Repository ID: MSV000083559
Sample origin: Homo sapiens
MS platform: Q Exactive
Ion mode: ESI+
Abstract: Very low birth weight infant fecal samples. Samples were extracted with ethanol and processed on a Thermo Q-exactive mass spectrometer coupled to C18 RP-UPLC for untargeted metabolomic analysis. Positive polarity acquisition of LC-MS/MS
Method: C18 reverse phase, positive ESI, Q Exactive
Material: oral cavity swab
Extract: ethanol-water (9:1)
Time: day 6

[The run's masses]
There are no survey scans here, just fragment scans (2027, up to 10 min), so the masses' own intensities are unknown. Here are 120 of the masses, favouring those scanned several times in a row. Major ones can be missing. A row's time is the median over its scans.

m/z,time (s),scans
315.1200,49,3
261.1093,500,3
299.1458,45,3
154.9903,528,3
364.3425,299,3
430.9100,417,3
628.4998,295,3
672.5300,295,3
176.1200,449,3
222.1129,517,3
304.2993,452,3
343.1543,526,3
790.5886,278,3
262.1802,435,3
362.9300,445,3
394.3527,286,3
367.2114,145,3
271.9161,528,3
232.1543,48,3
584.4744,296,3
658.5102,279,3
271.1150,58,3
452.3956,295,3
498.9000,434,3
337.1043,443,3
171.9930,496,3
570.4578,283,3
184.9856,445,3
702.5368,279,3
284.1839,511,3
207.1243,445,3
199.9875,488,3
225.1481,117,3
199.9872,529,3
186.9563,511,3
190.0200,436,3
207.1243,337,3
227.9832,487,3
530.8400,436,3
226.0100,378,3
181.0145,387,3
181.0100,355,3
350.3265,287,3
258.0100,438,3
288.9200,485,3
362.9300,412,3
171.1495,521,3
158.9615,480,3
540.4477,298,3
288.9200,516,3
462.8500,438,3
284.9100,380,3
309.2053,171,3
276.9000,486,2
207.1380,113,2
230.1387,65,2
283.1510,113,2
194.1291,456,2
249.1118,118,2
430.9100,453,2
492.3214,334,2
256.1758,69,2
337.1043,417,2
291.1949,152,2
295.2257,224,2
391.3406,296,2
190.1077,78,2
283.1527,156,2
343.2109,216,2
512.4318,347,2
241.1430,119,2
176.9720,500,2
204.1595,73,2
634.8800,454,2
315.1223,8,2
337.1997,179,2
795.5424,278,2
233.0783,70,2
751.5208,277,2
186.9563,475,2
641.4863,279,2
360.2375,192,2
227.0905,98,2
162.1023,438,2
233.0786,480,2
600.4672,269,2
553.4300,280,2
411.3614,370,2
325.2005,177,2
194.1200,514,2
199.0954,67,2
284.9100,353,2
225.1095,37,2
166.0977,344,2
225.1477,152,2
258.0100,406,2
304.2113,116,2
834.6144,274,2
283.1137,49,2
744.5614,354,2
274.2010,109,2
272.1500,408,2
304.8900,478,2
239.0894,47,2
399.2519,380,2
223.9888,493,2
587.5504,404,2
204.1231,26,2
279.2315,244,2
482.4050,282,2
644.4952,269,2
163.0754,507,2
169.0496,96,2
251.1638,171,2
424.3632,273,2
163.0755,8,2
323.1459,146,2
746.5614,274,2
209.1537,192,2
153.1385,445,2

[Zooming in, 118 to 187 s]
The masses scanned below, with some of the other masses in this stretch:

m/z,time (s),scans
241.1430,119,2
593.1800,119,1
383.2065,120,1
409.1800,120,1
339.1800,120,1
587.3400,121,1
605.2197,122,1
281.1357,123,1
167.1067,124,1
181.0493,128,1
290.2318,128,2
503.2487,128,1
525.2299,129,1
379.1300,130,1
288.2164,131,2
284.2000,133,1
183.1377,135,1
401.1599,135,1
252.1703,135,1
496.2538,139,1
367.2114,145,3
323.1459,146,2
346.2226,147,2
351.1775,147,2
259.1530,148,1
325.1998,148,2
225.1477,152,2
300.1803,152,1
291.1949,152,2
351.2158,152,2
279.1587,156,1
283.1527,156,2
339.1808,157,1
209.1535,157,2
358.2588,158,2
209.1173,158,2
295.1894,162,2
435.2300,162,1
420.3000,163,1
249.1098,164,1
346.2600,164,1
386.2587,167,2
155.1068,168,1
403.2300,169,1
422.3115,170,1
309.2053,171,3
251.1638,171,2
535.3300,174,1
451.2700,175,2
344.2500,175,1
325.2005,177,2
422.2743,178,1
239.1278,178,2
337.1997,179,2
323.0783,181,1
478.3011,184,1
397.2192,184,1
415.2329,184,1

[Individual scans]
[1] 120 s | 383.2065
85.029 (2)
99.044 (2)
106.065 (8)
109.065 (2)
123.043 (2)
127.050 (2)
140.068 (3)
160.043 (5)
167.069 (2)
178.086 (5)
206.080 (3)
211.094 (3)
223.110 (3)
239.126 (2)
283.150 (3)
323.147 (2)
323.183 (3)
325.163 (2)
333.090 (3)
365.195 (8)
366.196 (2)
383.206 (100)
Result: Tentative composition C18H32NaO7+. This scan alone may not settle the call. Estimated probability 0.56.
Peak formulas, by exact mass: 85.029 C4H5O2+ | 99.044 C5H7O2+ | 109.065 C7H9O+ | 123.043 C5H8NaO2+ | 167.069 C9H11O3+ | 211.094 C9H16NaO4+ loss of C9H16O3 | 239.126 C11H20NaO4+ loss of C7H12O3 | 283.150 C13H24NaO5+ loss of C5H8O2 | 323.147 C15H24NaO6+ loss of C3H8O | 323.183 C16H28NaO5+ loss of C2H4O2 | 365.195 C18H30NaO6+ loss of H2O | 383.206 C18H32NaO7+ (precursor)

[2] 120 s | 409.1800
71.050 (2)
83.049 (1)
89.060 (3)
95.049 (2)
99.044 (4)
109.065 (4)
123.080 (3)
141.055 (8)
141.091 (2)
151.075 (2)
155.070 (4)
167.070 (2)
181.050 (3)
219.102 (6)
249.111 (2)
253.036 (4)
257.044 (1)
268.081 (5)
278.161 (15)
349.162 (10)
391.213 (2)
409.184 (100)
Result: Low-mass fragments fit 89.060 C4H9O2+. Often a marker: 89.060 (polyethylene glycol unit); isomers are possible.

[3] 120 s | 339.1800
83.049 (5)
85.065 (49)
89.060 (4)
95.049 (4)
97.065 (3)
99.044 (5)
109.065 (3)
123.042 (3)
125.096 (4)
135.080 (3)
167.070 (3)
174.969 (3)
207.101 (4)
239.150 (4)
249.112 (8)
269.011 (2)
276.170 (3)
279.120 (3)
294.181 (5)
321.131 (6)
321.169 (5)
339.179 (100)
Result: Tentative composition C16H28NaO6+. Estimated probability 0.69.
Peak formulas, by exact mass: 83.049 C5H7O+ | 85.065 C5H9O+ | 89.060 C4H9O2+ | 95.049 C6H7O+ | 97.065 C6H9O+ | 99.044 C5H7O2+ | 109.065 C7H9O+ | 123.042 C5H8NaO2+ | 125.096 C8H13O+ | 135.080 C9H11O+ | 167.070 C9H11O3+ | 239.150 C10H23O6+ loss of C6H5Na | 279.120 C13H20NaO5+ loss of C3H8O | 321.169 C16H26NaO5+ loss of H2O | 339.179 C16H28NaO6+ (precursor)

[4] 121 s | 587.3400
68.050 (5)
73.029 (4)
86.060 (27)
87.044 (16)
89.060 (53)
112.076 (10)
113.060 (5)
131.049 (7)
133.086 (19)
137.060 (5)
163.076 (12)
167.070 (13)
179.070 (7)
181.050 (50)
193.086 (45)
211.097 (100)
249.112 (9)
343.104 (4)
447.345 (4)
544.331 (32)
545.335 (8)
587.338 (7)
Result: Low-mass fragments fit 89.060 C4H9O2+, 87.044 C4H7O2+, 86.060 C4H8NO+, 68.050 C4H6N+. Often a marker: 89.060 (polyethylene glycol unit); isomers are possible.

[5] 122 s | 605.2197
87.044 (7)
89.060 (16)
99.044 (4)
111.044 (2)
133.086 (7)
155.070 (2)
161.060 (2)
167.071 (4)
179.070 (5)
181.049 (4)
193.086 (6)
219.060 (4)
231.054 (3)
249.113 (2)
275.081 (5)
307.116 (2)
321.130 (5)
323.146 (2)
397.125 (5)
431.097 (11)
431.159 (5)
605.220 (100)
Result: C28H38NaO13+; most likely C28H38O13 as [M+Na]+. No structure assigned. Estimated probability 0.92.
Ranked candidates for C28H38O13 [M+Na]+: Lyoniresinol 9'-glucoside, COc1cc(C2c3c(cc(OC)c(O)c3OC)CC(CO)C2COC2OC(CO)C(O)C(O)C2O)cc(OC)c1O, p=46% | Lyoniresinol 9-glucoside, COc1cc(C2c3c(cc(OC)c(O)c3OC)CC(COC3OC(CO)C(O)C(O)C3O)C2CO)cc(OC)c1O, p=6% | COc1cc(C2c3c(cc(OC)c(O)c3OC)CC(CO)C2C2(OC)OC(CO)C(O)C(O)C2O)cc(OC)c1O, p=4% | not listed, p=44%
Peak formulas, by exact mass: 87.044 C4H7O2+ | 89.060 C4H9O2+ | 99.044 C5H7O2+ | 111.044 C6H7O2+ | 133.086 C6H13O3+ | 155.070 C8H11O3+ | 161.060 C10H9O2+ | 167.071 C9H11O3+ | 179.070 C10H11O3+ | 181.049 C9H9O4+ | 193.086 C11H13O3+ | 249.113 C14H17O4+ | 321.130 C15H22NaO6+ | 323.146 C15H24NaO6+ | 397.125 C20H22NaO7+ | 431.097 C19H20NaO10+ loss of C9H18O3 | 605.220 C28H38NaO13+ (precursor)

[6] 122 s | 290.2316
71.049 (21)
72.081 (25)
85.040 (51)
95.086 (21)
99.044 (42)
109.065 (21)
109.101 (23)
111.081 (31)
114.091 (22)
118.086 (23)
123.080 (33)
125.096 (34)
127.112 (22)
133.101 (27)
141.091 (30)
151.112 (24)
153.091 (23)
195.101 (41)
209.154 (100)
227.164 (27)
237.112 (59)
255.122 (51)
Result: Tentative composition C15H32NO4+. This scan alone may not settle the call. Estimated probability 0.71.
Peak formulas, by exact mass: 71.049 C4H7O+ | 95.086 C7H11+ | 99.044 C5H7O2+ | 109.065 C7H9O+ | 109.101 C8H13+ | 111.081 C7H11O+ | 123.080 C8H11O+ | 125.096 C8H13O+ | 127.112 C8H15O+ loss of C7H17NO3 | 133.101 C10H13+ | 141.091 C8H13O2+ | 151.112 C10H15O+ | 153.091 C9H13O2+ | 209.154 C13H21O2+ | 227.164 C13H23O3+

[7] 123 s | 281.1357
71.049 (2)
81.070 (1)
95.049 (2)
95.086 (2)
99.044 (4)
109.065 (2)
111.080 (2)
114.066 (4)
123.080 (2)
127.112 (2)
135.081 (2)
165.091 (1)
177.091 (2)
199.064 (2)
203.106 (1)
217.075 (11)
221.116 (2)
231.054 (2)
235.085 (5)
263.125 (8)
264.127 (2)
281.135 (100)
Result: C13H22NaO5+; most likely C13H22O5 as [M+Na]+. No structure assigned. Estimated probability 0.76.
Peak formulas, by exact mass: 71.049 C4H7O+ | 81.070 C6H9+ | 95.049 C6H7O+ loss of C7H15NaO4 | 95.086 C7H11+ loss of C6H11NaO5 | 99.044 C5H7O2+ loss of C8H15NaO3 | 109.065 C7H9O+ loss of C6H13NaO4 | 111.080 C7H11O+ loss of C6H11NaO4 | 123.080 C8H11O+ loss of C5H11NaO4 | 127.112 C8H15O+ loss of C5H7NaO4 | 135.081 C9H11O+ | 165.091 C10H13O2+ | 177.091 C11H13O2+ | 203.106 C13H15O2+ | 221.116 C11H18NaO3+ loss of C2H4O2 | 263.125 C13H20NaO4+ loss of H2O | 281.135 C13H22NaO5+ (precursor)

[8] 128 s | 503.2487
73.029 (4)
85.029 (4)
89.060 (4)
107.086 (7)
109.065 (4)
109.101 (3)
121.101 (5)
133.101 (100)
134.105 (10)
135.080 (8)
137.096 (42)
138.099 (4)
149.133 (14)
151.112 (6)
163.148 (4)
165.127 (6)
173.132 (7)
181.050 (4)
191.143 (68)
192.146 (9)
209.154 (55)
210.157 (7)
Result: Ion formula C24H39O11+; adduct and structure open. Estimated probability 1.00. Likely class: Fatty Acyls.
Peak formulas, by exact mass: 107.086 C8H11+ | 121.101 C9H13+ | 133.101 C10H13+ | 135.080 C9H11O+ | 137.096 C9H13O+ | 149.133 C11H17+ | 151.112 C10H15O+ | 165.127 C11H17O+ | 173.132 C13H17+ | 181.050 C9H9O4+ | 191.143 C13H19O+ | 209.154 C13H21O2+

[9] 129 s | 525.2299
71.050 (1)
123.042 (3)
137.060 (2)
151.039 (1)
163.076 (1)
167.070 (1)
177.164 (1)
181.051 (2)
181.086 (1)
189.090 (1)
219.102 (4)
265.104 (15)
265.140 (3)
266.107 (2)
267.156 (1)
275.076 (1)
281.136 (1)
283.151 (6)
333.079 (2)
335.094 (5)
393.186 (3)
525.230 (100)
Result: C24H38NaO11+; most likely C24H38O11 as [M+Na]+. No structure assigned. Estimated probability 0.95.
Ranked candidates for C24H38O11 [M+Na]+: Eriojaposide A, CC1=CC(=O)CC(C)(C)C1C=CC(C)OC1OC(COC2OCC(O)C(O)C2O)C(O)C(O)C1O, p=7% | CC(=O)C=CC1=C(C)CC(OC2OC(COC3OCC(O)(CO)C3O)C(O)C(O)C2O)CC1(C)C, p=3% | not listed, p=90%
Peak formulas, by exact mass: 123.042 C5H8NaO2+ | 137.060 C8H9O2+ | 151.039 C8H7O3+ | 167.070 C9H11O3+ | 177.164 C13H21+ | 181.051 C9H9O4+ | 181.086 C10H13O3+ | 189.090 C12H13O2+ | 219.102 C13H15O3+ | 265.104 C12H18NaO5+ | 265.140 C13H22NaO4+ | 267.156 C13H24NaO4+ | 281.136 C13H22NaO5+ | 283.151 C13H24NaO5+ | 335.094 C11H20NaO10+ loss of C13H18O | 393.186 C19H30NaO7+ loss of C5H8O4 | 525.230 C24H38NaO11+ (precursor)

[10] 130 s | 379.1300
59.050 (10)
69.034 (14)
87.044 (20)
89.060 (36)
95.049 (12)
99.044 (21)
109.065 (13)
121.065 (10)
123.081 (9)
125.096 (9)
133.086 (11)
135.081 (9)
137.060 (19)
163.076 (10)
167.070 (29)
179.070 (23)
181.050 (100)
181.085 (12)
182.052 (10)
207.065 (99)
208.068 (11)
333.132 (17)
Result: Candidate ion formulas, none certain: C19H24O6P+ 0.21. Low-mass fragments fit 89.060 C4H9O2+, 87.044 C4H7O2+, 59.050 C3H7O+. Often a marker: 89.060 (polyethylene glycol unit); isomers are possible.

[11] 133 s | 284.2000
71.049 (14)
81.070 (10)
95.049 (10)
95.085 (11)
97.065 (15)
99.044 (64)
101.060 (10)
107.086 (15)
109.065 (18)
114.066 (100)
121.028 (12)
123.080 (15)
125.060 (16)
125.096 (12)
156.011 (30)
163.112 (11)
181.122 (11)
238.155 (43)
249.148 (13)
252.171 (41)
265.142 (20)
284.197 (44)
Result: Low-mass fragments fit 107.086 C8H11+, 95.085 C7H11+, 81.070 C6H9+.

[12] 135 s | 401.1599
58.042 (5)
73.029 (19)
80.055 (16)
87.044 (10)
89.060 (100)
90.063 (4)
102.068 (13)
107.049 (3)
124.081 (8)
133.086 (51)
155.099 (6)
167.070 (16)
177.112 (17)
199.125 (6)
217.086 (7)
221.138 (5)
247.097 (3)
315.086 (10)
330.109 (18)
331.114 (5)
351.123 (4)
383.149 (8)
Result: C22H25O7+; most likely C22H24O7 as [M+H]+. No structure assigned. Estimated probability 0.75.
Peak formulas, by exact mass: 73.029 C3H5O2+ | 87.044 C4H7O2+ | 89.060 C4H9O2+ | 133.086 C6H13O3+ | 167.070 C9H11O3+ | 177.112 C8H17O4+ | 217.086 C13H13O3+ loss of C9H12O4 | 315.086 C17H15O6+ loss of C5H10O | 330.109 C18H18O6+• | 383.149 C22H23O6+ loss of H2O

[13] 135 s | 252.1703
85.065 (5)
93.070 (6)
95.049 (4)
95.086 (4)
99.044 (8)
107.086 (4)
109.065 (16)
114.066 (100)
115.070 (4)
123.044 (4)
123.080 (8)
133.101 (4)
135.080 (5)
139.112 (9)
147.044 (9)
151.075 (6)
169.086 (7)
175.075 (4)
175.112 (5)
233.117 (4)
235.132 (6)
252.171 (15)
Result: Candidate ion formulas, none certain: C13H22N3O2+ 0.17. Low-mass fragments fit 93.070 C7H9+.

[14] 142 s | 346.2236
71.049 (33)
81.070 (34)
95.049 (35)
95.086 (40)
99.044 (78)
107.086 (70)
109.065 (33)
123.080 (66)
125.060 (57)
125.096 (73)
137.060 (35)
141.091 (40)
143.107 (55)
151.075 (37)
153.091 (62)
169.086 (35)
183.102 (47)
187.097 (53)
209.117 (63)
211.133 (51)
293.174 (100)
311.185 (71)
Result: C17H32NO6+; most likely C17H28O6 as [M+NH4]+. No structure assigned. Estimated probability 0.97.
Peak formulas, by exact mass: 71.049 C4H7O+ | 81.070 C6H9+ | 95.049 C6H7O+ | 95.086 C7H11+ | 99.044 C5H7O2+ | 107.086 C8H11+ | 109.065 C7H9O+ | 123.080 C8H11O+ | 125.060 C7H9O2+ | 125.096 C8H13O+ | 137.060 C8H9O2+ | 141.091 C8H13O2+ | 143.107 C8H15O2+ | 151.075 C9H11O2+ | 153.091 C9H13O2+ loss of C8H19NO4 | 169.086 C9H13O3+ loss of C8H19NO3 | 183.102 C10H15O3+ loss of C7H17NO3 | 187.097 C9H15O4+ loss of C8H17NO2 | 211.133 C12H19O3+ loss of C5H13NO3 | 293.174 C17H25O4+ loss of 2 H2O + NH3 | 311.185 C17H27O5+ loss of H2O + NH3

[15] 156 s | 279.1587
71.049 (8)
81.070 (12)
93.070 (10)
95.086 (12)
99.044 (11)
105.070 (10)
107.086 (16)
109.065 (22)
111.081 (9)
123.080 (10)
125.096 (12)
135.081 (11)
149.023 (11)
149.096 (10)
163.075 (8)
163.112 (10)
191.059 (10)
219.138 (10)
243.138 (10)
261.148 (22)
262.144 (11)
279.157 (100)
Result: Ion formula C16H23O4+; adduct and structure open. Estimated probability 0.99.
Peak formulas, by exact mass: 71.049 C4H7O+ | 81.070 C6H9+ loss of C10H14O4 | 93.070 C7H9+ loss of C9H14O4 | 95.086 C7H11+ loss of C9H12O4 | 99.044 C5H7O2+ loss of C11H16O2 | 105.070 C8H9+ loss of C8H14O4 | 107.086 C8H11+ loss of C8H12O4 | 109.065 C7H9O+ loss of C9H14O3 | 111.081 C7H11O+ loss of C9H12O3 | 123.080 C8H11O+ loss of C8H12O3 | 125.096 C8H13O+ loss of C8H10O3 | 135.081 C9H11O+ loss of C7H12O3 | 149.023 C8H5O3+ loss of C8H18O | 149.096 C10H13O+ loss of C6H10O3 | 163.075 C10H11O2+ loss of C6H12O2 | 163.112 C11H15O+ loss of C5H8O3 | 219.138 C14H19O2+ loss of C2H4O2 | 243.138 C16H19O2+ loss of 2 H2O | 261.148 C16H21O3+ loss of H2O | 279.157 C16H23O4+ (precursor)

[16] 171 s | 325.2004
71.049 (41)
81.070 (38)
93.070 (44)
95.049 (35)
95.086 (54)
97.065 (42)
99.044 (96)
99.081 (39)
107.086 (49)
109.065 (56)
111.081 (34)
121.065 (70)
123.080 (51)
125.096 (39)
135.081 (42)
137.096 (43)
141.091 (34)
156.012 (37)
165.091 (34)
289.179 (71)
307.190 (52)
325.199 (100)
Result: Ion formula C18H29O5+; adduct and structure open. Estimated probability 1.00.
Peak formulas, by exact mass: 71.049 C4H7O+ | 81.070 C6H9+ | 93.070 C7H9+ | 95.049 C6H7O+ | 95.086 C7H11+ | 97.065 C6H9O+ | 99.044 C5H7O2+ | 99.081 C6H11O+ | 107.086 C8H11+ | 109.065 C7H9O+ | 111.081 C7H11O+ | 121.065 C8H9O+ | 123.080 C8H11O+ | 125.096 C8H13O+ | 135.081 C9H11O+ loss of C9H18O4 | 137.096 C9H13O+ loss of C9H16O4 | 141.091 C8H13O2+ loss of C10H16O3 | 165.091 C10H13O2+ loss of C8H16O3 | 289.179 C18H25O3+ loss of 2 H2O | 307.190 C18H27O4+ loss of H2O | 325.199 C18H29O5+ (precursor)

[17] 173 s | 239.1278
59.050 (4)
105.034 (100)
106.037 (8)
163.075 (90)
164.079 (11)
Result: C13H19O4+; most likely C13H18O4 as [M+H]+. No structure assigned. Estimated probability 0.97. Likely class: Benzene and substituted derivatives.
Peak formulas, by exact mass: 105.034 C7H5O+ loss of C6H14O3 | 163.075 C10H11O2+ loss of C3H8O2

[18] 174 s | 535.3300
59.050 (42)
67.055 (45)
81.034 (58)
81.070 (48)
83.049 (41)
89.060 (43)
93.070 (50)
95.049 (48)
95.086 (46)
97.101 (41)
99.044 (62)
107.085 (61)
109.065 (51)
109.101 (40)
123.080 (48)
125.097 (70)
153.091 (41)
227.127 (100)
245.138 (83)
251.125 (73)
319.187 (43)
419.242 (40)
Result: Low-mass fragments fit 109.101 C8H13+, 107.085 C8H11+, 97.101 C7H13+, 95.086 C7H11+, 93.070 C7H9+, 89.060 C4H9O2+, 81.070 C6H9+, 67.055 C5H7+, 59.050 C3H7O+. Often a marker: 89.060 (polyethylene glycol unit); isomers are possible.

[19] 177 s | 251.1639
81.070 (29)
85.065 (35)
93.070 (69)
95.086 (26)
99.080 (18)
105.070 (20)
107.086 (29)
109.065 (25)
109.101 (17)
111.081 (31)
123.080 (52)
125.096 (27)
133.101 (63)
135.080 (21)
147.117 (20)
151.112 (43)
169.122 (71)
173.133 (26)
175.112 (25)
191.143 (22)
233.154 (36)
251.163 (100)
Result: Ion formula C15H23O3+; adduct and structure open. Estimated probability 1.00.
Peak formulas, by exact mass: 81.070 C6H9+ loss of C9H14O3 | 85.065 C5H9O+ loss of C10H14O2 | 93.070 C7H9+ loss of C8H14O3 | 95.086 C7H11+ loss of C8H12O3 | 99.080 C6H11O+ loss of C9H12O2 | 105.070 C8H9+ loss of C7H14O3 | 107.086 C8H11+ loss of C7H12O3 | 109.065 C7H9O+ loss of C8H14O2 | 109.101 C8H13+ loss of C7H10O3 | 111.081 C7H11O+ loss of C8H12O2 | 123.080 C8H11O+ loss of C7H12O2 | 125.096 C8H13O+ loss of C7H10O2 | 133.101 C10H13+ loss of C5H10O3 | 135.080 C9H11O+ loss of C6H12O2 | 147.117 C11H15+ loss of C4H8O3 | 151.112 C10H15O+ loss of C5H8O2 | 169.122 C10H17O2+ loss of C5H6O | 173.133 C13H17+ loss of C2H6O3 | 175.112 C12H15O+ loss of C3H8O2 | 191.143 C13H19O+ loss of C2H4O2 | 233.154 C15H21O2+ loss of H2O | 251.163 C15H23O3+ (precursor)

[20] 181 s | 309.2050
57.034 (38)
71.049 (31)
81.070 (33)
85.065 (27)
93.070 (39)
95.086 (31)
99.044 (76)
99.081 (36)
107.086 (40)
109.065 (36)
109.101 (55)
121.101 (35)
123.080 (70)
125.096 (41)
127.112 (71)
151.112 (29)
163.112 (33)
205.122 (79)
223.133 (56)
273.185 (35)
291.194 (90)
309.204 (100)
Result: Ion formula C18H29O4+; adduct and structure open. Estimated probability 0.99.
Peak formulas, by exact mass: 57.034 C3H5O+ | 71.049 C4H7O+ | 81.070 C6H9+ | 85.065 C5H9O+ | 93.070 C7H9+ | 95.086 C7H11+ | 99.044 C5H7O2+ | 99.081 C6H11O+ | 107.086 C8H11+ | 109.065 C7H9O+ | 109.101 C8H13+ | 121.101 C9H13+ loss of C9H16O4 | 123.080 C8H11O+ loss of C10H18O3 | 125.096 C8H13O+ loss of C10H16O3 | 127.112 C8H15O+ loss of C10H14O3 | 151.112 C10H15O+ loss of C8H14O3 | 163.112 C11H15O+ loss of C7H14O3 | 205.122 C13H17O2+ loss of C5H12O2 | 223.133 C13H19O3+ loss of C5H10O | 273.185 C18H25O2+ loss of 2 H2O | 291.194 C18H27O3+ loss of H2O | 309.204 C18H29O4+ (precursor)

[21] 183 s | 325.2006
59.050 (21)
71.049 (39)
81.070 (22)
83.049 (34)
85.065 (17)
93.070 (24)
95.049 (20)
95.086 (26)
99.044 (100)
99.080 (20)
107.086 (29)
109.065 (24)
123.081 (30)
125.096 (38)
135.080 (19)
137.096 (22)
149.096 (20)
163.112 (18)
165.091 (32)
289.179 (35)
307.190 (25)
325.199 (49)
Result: Ion formula C18H29O5+; adduct and structure open. Estimated probability 1.00.
Peak formulas, by exact mass: 59.050 C3H7O+ | 71.049 C4H7O+ | 81.070 C6H9+ | 83.049 C5H7O+ | 85.065 C5H9O+ | 93.070 C7H9+ | 95.049 C6H7O+ | 95.086 C7H11+ | 99.044 C5H7O2+ | 99.080 C6H11O+ | 107.086 C8H11+ | 109.065 C7H9O+ | 123.081 C8H11O+ | 125.096 C8H13O+ | 135.080 C9H11O+ loss of C9H18O4 | 137.096 C9H13O+ loss of C9H16O4 | 149.096 C10H13O+ loss of C8H16O4 | 163.112 C11H15O+ loss of C7H14O4 | 165.091 C10H13O2+ loss of C8H16O3 | 289.179 C18H25O3+ loss of 2 H2O | 307.190 C18H27O4+ loss of H2O | 325.199 C18H29O5+ (precursor)

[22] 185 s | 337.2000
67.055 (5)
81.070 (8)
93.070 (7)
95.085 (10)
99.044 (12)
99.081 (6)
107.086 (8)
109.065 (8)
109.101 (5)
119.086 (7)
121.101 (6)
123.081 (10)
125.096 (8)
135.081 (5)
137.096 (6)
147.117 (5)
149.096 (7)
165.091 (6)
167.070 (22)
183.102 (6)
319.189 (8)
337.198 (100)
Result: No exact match. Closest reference: FA 18:3;O2 ([M+H-H2O]+ 293.2111), shifted by +43.9898 (+CO2). That gives C19H29O5+. The formula is firmer than the structure.
Peak formulas, by exact mass: 67.055 C5H7+ | 81.070 C6H9+ | 93.070 C7H9+ | 95.085 C7H11+ | 99.044 C5H7O2+ | 107.086 C8H11+ | 109.065 C7H9O+ | 109.101 C8H13+ | 119.086 C9H11+ | 121.101 C9H13+ | 123.081 C8H11O+ | 125.096 C8H13O+ | 135.081 C9H11O+ | 137.096 C9H13O+ | 147.117 C11H15+ loss of C8H14O5 | 149.096 C10H13O+ loss of C9H16O4 | 165.091 C10H13O2+ loss of C9H16O3 | 167.070 C9H11O3+ loss of C10H18O2 | 319.189 C19H27O4+ loss of H2O | 337.198 C19H29O5+ (precursor)

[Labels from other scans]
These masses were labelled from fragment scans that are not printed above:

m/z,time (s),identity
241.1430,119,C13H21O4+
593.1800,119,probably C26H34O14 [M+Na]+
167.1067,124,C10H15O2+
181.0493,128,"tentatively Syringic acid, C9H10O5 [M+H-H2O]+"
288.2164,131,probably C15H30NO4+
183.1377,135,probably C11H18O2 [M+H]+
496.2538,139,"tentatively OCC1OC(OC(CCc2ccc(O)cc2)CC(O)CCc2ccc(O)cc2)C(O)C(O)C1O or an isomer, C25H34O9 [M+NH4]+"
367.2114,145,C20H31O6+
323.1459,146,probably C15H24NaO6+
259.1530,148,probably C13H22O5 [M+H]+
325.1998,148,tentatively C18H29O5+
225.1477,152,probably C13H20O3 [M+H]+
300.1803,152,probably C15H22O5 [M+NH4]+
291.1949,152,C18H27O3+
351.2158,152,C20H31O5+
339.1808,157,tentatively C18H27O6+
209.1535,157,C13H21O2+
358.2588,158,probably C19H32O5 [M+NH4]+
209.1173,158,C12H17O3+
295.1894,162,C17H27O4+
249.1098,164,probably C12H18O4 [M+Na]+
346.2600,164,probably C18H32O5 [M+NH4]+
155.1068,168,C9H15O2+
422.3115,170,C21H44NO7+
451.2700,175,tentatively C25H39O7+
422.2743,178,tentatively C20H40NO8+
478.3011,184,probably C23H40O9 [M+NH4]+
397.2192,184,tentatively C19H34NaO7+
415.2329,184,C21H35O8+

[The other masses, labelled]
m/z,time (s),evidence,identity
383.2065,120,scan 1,tentatively C18H32NaO7+
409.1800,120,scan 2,unassigned
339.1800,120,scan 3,tentatively C16H28NaO6+
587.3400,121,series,"likely an ethoxylated polymer, one of a series 44.026 Da apart in neutral mass"
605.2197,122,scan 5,probably C28H38O13 [M+Na]+
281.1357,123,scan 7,probably C13H22O5 [M+Na]+
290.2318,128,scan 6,tentatively C15H32NO4+
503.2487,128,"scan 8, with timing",probably [M+H]+ of the molecule that gives 525.2299 (C24H38O11)
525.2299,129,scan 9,probably C24H38O11 [M+Na]+
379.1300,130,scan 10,unassigned
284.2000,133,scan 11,unassigned
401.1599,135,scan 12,probably C22H24O7 [M+H]+
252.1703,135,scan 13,unassigned
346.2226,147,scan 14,probably C17H28O6 [M+NH4]+
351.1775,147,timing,probably [M+Na]+ of the molecule that gives 346.2226 (C17H28O6)
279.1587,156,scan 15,C16H23O4+
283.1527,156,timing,probably [M+H]+ of the molecule that gives 300.1803 (C15H22O5)
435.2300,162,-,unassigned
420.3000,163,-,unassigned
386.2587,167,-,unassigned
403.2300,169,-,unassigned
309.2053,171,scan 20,C18H29O4+
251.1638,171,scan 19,C15H23O3+
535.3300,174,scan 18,unassigned
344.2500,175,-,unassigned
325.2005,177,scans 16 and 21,C18H29O5+
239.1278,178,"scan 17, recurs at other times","probably C13H18O4 [M+H]+ (perhaps background, or a peak's tail)"
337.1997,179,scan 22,C19H29O5+
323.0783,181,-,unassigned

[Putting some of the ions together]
- At 129 s, 2 masses probably come from one molecule, C24H38O11: 525.2299 [M+Na]+ and 503.2487 [M+H]+.
- At 147 s, 2 masses probably come from one molecule, C17H28O6: 346.2226 [M+NH4]+ and 351.1775 [M+Na]+.
- At 152 s, 2 masses probably come from one molecule, C15H22O5: 300.1803 [M+NH4]+ and 283.1527 [M+H]+.